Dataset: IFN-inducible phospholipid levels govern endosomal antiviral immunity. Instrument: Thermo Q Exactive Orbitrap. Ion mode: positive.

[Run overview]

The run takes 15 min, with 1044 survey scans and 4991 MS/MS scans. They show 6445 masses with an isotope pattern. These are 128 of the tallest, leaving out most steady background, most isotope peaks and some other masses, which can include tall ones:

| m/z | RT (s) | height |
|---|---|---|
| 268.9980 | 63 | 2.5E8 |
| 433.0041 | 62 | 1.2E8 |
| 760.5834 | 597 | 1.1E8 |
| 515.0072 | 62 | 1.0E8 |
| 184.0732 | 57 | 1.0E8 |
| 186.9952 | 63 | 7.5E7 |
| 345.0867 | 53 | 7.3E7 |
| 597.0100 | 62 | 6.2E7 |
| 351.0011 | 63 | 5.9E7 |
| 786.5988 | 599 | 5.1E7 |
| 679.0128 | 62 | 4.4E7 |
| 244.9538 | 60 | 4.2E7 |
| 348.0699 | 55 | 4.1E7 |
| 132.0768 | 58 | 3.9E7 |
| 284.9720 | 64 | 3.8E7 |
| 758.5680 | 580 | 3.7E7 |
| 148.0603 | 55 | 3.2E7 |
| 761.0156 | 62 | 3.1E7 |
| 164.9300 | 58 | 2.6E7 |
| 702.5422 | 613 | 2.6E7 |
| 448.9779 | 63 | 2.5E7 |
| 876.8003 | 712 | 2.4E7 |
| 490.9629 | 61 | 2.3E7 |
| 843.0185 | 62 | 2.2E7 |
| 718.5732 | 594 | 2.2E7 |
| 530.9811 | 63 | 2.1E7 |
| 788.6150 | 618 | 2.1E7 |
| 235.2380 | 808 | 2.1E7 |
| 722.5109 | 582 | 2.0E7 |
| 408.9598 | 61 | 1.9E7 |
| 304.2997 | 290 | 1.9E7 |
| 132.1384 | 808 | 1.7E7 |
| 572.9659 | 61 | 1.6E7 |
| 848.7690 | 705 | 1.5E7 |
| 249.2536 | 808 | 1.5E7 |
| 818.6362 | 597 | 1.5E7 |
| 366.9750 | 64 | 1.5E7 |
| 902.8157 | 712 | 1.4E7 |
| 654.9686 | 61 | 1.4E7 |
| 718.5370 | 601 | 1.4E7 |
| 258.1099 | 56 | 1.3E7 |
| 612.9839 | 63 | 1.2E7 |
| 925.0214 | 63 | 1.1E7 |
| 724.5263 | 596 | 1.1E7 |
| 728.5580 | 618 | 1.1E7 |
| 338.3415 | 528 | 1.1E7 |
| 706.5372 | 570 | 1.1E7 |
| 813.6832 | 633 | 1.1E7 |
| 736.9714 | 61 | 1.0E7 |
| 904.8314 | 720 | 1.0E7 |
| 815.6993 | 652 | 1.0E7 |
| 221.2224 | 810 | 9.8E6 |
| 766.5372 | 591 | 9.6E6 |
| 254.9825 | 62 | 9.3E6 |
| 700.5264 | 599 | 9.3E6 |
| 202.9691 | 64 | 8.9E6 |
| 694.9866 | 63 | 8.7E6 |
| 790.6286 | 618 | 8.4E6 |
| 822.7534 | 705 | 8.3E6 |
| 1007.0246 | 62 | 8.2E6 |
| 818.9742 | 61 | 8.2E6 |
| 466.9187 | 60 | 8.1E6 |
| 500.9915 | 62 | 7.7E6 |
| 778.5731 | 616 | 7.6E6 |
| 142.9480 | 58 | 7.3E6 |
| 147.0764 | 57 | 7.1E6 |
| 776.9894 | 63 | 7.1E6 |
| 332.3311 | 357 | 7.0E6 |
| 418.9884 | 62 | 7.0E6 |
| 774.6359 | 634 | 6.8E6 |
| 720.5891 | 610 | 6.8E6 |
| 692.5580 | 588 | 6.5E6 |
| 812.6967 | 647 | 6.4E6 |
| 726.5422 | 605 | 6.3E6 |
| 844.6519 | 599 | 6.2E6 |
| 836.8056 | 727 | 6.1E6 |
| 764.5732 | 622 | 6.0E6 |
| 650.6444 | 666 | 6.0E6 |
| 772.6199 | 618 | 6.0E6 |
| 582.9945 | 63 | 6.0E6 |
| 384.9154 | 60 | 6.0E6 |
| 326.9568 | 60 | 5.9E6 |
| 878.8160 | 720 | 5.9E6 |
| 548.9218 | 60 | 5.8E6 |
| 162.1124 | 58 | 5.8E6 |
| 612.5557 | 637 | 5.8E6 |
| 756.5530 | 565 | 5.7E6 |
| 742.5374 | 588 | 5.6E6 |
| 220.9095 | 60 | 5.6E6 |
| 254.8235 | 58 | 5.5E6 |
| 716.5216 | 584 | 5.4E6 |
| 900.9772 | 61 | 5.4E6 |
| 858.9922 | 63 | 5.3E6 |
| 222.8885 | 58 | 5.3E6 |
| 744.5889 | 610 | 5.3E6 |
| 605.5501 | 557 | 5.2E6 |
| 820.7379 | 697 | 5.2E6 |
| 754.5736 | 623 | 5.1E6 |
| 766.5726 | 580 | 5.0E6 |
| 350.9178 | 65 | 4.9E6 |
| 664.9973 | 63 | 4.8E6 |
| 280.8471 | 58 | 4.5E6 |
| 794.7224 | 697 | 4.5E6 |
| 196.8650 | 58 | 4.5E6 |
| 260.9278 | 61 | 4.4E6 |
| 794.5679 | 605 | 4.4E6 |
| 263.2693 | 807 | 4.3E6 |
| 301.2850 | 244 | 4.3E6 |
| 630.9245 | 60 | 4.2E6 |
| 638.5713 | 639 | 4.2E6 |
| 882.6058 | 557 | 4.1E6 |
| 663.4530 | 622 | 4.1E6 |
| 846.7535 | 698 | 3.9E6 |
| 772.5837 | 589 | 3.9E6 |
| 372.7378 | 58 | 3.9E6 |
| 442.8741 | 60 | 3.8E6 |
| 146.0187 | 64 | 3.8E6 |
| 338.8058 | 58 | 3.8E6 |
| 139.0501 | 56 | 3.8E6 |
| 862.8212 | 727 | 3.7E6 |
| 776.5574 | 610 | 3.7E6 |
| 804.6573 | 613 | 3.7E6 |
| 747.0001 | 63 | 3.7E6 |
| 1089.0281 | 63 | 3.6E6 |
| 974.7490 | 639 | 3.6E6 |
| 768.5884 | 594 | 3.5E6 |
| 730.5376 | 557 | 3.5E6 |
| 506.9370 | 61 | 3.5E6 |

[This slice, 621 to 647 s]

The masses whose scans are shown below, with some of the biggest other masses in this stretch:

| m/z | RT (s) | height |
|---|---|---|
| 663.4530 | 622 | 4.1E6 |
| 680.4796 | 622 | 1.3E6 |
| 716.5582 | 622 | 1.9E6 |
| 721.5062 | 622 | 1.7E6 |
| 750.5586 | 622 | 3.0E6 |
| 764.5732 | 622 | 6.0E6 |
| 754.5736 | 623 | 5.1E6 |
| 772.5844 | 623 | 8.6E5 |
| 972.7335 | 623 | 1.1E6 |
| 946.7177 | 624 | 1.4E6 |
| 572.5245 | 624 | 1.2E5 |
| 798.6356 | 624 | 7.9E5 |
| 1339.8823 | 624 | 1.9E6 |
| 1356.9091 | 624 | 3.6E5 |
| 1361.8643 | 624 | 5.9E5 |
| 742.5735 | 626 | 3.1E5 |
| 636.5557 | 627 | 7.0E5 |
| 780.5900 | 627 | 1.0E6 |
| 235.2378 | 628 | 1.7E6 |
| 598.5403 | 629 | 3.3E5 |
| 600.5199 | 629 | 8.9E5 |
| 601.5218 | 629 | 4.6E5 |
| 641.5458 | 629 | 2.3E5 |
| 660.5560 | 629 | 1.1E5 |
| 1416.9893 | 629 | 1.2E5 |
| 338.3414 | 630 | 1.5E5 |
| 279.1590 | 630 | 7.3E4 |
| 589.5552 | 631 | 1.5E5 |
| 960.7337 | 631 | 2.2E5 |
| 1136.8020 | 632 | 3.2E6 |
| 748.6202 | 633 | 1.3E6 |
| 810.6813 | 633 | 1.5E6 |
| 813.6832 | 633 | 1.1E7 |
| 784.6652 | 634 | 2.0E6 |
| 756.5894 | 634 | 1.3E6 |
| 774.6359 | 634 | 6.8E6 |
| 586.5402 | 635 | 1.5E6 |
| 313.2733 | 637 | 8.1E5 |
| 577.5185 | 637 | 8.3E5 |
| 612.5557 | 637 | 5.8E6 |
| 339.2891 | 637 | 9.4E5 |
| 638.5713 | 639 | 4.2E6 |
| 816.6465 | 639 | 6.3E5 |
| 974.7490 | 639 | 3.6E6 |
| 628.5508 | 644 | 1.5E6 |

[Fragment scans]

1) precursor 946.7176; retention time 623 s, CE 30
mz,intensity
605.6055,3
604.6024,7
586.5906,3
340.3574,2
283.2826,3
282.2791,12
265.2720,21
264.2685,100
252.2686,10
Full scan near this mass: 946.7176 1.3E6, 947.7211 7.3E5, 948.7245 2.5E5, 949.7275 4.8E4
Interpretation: Composition C52H100NO13+; not identified further.

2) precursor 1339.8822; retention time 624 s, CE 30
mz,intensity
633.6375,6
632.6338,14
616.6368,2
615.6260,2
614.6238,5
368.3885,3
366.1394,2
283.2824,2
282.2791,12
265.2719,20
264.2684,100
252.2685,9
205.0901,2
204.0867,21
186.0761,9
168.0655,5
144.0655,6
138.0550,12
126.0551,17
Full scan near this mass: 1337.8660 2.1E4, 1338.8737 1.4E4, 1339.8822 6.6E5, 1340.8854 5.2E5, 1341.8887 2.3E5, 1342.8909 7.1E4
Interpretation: Peaks explained: 204.0867 C8H14NO5+, 126.0551 C6H8NO2+. Composition C68H127N2O23+; not identified further.

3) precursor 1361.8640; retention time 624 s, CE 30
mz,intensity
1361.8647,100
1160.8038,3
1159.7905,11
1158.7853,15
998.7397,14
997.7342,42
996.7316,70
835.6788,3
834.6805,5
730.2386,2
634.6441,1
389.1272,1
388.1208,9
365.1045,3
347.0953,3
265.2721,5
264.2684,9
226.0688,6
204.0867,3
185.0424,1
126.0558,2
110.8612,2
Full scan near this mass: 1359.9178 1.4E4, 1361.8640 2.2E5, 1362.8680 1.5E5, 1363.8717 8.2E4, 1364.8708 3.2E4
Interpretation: Elutes with scan 2, and together they fit one molecule, C68H126N2O23, as [M+H]+ there and [M+Na]+ here. The ion is then C68H126N2NaO23+.

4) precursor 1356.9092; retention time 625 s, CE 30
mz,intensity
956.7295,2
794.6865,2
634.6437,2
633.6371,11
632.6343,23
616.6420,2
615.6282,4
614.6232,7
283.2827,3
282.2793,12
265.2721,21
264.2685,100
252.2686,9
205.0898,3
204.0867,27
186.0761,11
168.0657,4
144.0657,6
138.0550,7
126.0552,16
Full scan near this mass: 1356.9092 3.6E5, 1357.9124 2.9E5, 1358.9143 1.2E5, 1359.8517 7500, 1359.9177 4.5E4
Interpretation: Elutes with scan 2, and together they fit one molecule, C68H126N2O23, as [M+H]+ there and [M+NH4]+ here. So this ion is probably C68H130N3O23+.

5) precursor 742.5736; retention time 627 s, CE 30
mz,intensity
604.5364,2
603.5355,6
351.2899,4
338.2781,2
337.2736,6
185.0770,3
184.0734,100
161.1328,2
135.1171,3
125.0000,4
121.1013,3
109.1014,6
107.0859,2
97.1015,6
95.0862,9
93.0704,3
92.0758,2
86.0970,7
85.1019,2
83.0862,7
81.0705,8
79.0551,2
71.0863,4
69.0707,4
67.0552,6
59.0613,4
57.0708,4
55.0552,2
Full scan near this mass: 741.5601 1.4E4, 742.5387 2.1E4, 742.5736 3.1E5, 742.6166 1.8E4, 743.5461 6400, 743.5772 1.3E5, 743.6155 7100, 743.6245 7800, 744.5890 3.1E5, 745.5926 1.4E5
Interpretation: Fragments: 184.0734 C5H15NO4P+, 95.0862 C7H11+, 81.0705 C6H9+. Likely the lipid PC O-34:3 (C42H80NO7P, [M+H]+).

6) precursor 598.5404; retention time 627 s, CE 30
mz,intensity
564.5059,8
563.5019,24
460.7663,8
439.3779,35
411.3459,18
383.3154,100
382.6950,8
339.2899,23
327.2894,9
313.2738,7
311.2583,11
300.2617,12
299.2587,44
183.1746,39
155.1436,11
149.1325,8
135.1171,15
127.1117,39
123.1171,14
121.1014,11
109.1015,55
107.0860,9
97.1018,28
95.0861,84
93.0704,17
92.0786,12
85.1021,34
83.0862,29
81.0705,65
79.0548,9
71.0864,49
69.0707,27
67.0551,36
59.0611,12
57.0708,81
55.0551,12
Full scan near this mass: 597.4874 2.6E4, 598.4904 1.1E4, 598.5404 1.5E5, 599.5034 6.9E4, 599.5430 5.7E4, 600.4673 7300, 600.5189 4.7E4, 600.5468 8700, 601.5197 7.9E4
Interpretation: Assigned product ions: 95.0861 C7H11+, 57.0708 C4H9+. Composition C36H72NO5+; not identified further.

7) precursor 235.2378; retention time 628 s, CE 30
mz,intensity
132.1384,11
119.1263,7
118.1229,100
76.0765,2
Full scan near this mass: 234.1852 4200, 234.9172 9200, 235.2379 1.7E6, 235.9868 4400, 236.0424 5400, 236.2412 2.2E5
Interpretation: Best ion formula, uncertain: C12H31N2O2+. This spectrum alone may not be enough to confirm it.

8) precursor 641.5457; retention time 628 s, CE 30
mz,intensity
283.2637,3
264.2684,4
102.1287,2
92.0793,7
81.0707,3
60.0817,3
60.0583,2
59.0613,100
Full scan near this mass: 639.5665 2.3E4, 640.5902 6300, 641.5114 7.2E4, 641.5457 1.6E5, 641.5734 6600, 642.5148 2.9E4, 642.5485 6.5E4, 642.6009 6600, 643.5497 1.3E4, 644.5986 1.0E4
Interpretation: Best ion formula, uncertain: C37H73N2O6+. This ion alone may not settle the call.

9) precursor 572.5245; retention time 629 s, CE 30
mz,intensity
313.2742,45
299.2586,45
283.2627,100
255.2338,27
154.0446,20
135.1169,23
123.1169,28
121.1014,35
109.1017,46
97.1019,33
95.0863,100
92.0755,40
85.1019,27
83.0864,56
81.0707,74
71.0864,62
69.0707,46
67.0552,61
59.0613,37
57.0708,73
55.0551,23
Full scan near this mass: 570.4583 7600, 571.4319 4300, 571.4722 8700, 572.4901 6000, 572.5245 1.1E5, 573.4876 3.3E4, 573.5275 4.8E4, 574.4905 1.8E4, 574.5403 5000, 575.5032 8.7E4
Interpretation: Best ion formula, uncertain: C34H70NO5+.

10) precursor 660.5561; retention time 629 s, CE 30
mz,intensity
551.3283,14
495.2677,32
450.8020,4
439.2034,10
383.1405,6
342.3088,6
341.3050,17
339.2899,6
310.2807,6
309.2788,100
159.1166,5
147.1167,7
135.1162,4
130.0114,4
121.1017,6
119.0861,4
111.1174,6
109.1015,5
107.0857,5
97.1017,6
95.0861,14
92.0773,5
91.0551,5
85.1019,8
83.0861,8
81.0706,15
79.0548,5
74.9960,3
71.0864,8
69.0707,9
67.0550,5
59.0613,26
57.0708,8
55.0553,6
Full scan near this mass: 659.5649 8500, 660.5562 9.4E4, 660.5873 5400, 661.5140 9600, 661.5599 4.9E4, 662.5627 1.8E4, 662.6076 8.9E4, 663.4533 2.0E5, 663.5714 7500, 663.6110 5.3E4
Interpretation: Fragment formulas: 95.0861 C7H11+, 81.0706 C6H9+. Best ion formula, uncertain: C41H74NO5+.

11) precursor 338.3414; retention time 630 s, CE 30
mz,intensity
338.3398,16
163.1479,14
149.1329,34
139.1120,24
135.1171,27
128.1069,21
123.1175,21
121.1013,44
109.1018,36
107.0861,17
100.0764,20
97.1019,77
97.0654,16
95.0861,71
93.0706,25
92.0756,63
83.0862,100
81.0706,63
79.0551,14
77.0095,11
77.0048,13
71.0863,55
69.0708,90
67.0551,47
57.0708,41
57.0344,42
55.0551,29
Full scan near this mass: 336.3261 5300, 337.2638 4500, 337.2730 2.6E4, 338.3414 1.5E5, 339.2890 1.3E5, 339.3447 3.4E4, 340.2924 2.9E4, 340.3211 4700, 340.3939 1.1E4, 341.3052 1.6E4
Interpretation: Likely the lipid FA 22:1 amide (C22H43NO, [M+H]+). This scan alone may not settle the call.

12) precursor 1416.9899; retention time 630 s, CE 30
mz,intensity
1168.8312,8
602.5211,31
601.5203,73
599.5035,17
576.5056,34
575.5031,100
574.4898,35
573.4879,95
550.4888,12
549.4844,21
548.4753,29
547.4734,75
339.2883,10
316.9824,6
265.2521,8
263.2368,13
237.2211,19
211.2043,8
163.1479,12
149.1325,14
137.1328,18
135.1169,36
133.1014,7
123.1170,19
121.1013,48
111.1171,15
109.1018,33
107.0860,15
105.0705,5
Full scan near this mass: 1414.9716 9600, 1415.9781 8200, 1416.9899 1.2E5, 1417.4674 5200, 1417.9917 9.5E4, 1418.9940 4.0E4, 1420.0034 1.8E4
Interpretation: Peaks explained: 135.1169 C10H15+, 121.1013 C9H13+. Best ion formula, uncertain: C77H144NO17P2+. Much of the strong signal is not assigned to this ion.

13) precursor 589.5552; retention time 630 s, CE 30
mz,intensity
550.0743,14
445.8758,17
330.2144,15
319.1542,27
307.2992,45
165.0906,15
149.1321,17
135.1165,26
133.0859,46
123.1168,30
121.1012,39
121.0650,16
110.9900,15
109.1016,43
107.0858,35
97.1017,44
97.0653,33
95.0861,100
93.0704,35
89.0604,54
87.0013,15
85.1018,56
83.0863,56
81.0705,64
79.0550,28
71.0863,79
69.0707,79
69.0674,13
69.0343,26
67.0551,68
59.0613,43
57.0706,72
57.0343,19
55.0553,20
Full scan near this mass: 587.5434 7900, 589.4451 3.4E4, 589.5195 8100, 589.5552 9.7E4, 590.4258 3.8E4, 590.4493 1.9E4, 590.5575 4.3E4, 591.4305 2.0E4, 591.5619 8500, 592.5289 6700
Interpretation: Assigned ions: 95.0861 C7H11+, 81.0705 C6H9+, 71.0863 C5H11+, 69.0707 C5H9+, 67.0551 C5H7+, 57.0706 C4H9+. Ion C39H73O3+, likely [M+H]+ of C39H72O3; structure open.
Structure candidates for C39H72O3 [M+H]+, most likely first:
- 12% CCCCCCCCC=CCCCCCCCC(=O)CCCOC(=O)CCCCCCCC=CCCCCCCCC (in silico)
- 7% 19-(hydroxymethyl)octatriaconta-9,29-diene-18,21-dione, CCCCCCCCC=CCCCCCCCC(=O)CC(CO)C(=O)CCCCCCCC=CCCCCCCCC
- 6% CCCCCCCCC=CCCCCCCCC(=O)C(C)(CO)C(=O)CCCCCCCC=CCCCCCCCC
- 75% none of these

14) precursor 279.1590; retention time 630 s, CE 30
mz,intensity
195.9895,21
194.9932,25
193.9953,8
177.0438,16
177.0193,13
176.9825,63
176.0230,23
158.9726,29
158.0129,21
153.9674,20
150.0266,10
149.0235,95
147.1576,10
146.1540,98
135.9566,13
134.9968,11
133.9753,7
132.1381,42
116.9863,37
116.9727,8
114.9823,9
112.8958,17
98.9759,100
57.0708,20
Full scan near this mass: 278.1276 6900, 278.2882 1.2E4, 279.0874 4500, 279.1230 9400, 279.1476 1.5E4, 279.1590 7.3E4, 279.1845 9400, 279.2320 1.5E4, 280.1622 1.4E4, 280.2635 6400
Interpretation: Composition C16H23O4+; not identified further. Much of the strong signal is not assigned to this ion.

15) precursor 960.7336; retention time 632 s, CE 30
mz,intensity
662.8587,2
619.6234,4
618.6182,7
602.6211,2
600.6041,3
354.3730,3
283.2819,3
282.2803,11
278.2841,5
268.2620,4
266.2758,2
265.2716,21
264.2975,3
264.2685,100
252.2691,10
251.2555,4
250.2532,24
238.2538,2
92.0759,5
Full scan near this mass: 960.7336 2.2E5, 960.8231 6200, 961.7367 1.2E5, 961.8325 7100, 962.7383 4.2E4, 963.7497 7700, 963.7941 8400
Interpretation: Assigned ions: 282.2803 C18H36NO+, 252.2691 C17H34N+, 250.2532 C17H32N+. Composition C53H102NO13+; not identified further.

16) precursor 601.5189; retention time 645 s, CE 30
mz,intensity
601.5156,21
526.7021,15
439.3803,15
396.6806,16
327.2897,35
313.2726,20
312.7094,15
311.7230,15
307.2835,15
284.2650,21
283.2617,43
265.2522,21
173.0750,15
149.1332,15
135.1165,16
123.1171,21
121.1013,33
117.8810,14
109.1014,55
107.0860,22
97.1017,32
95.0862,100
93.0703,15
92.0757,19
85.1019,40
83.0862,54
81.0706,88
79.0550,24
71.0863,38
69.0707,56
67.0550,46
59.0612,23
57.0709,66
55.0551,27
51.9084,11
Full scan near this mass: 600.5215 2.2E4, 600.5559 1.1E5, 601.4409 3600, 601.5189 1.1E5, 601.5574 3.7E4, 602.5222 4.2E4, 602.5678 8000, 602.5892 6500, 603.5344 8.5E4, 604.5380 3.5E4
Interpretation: Assigned product ions: 95.0862 C7H11+, 81.0706 C6H9+. Ion C39H69O4+, likely [M+H-H2O]+ of C39H70O5; structure open. Class: Glycerolipids.

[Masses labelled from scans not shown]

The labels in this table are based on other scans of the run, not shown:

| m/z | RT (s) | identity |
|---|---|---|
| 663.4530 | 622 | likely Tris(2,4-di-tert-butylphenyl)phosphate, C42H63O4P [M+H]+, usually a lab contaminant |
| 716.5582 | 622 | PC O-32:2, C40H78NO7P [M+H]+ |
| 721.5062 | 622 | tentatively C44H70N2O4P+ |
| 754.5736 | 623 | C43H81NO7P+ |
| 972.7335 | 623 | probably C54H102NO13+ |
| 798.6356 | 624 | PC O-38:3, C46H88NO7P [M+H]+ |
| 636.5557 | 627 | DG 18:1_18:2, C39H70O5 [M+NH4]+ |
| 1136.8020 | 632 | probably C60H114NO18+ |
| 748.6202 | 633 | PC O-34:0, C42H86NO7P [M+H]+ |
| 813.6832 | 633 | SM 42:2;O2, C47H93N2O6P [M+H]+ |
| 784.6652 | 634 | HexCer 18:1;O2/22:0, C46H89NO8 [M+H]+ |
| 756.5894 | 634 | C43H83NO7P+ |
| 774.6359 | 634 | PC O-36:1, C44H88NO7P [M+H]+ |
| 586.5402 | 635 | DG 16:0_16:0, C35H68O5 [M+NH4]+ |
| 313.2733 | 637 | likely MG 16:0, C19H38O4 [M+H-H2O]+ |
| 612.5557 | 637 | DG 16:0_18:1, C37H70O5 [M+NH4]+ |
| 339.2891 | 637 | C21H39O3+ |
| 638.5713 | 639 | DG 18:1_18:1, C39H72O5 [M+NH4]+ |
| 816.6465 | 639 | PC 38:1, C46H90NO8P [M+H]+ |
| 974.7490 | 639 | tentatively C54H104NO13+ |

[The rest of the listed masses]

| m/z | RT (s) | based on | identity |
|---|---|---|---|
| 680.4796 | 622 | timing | probably [M+NH4]+ of the molecule that gives 663.4530 (likely Tris(2,4-di-tert-butylphenyl)phosphate), usually a lab contaminant |
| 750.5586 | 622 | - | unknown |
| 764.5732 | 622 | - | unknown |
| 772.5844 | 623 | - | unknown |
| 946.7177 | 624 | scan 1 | probably C52H100NO13+ |
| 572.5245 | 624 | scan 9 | tentatively C34H70NO5+ |
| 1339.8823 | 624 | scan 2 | probably C68H127N2O23+, which with 1361.8643 and 1356.9091 fits [M+H]+ of C68H126N2O23 |
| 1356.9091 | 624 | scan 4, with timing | probably [M+NH4]+ of the molecule that gives 1339.8823 (C68H126N2O23) |
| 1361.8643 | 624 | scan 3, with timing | probably [M+Na]+ of the molecule that gives 1339.8823 (C68H126N2O23) |
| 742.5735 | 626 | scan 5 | likely PC O-34:3, C42H80NO7P [M+H]+ |
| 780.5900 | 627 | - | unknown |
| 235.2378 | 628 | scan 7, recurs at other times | tentatively C12H31N2O2+ (perhaps background, or a peak's tail) |
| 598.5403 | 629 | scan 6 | C36H72NO5+ |
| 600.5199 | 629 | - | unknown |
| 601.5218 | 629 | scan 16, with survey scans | probably an isotope peak of 600.5199, and not the ion that its scan alone suggests |
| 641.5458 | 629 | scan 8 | tentatively C37H73N2O6+ |
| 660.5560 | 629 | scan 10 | tentatively C41H74NO5+ |
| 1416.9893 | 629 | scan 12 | tentatively C77H144NO17P2+ (the spectrum may be mixed) |
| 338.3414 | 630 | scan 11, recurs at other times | likely FA 22:1 amide, C22H43NO [M+H]+, usually a lab contaminant (perhaps background, or a peak's tail) |
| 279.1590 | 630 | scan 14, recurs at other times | probably C16H23O4+ (the spectrum may be mixed) (perhaps background, or a peak's tail) |
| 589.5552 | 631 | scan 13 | probably C39H72O3 [M+H]+ |
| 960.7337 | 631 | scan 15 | probably C53H102NO13+ |
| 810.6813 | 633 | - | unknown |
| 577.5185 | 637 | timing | probably [M+H-H2O]+ of the molecule that gives 612.5557 (DG 16:0_18:1) |
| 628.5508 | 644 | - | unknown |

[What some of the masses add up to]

- At 622 s, 2 masses probably come from one molecule, likely Tris(2,4-di-tert-butylphenyl)phosphate (C42H63O4P), usually a lab contaminant: 663.4530 [M+H]+ and 680.4796 [M+NH4]+.
- At 624 s, 3 masses probably come from one molecule, C68H126N2O23: 1339.8823 [M+H]+, 1361.8643 [M+Na]+ and 1356.9091 [M+NH4]+.
- At 637 s, 2 masses probably come from one molecule, DG 16:0_18:1 (C37H70O5): 612.5557 [M+NH4]+ and 577.5185 [M+H-H2O]+.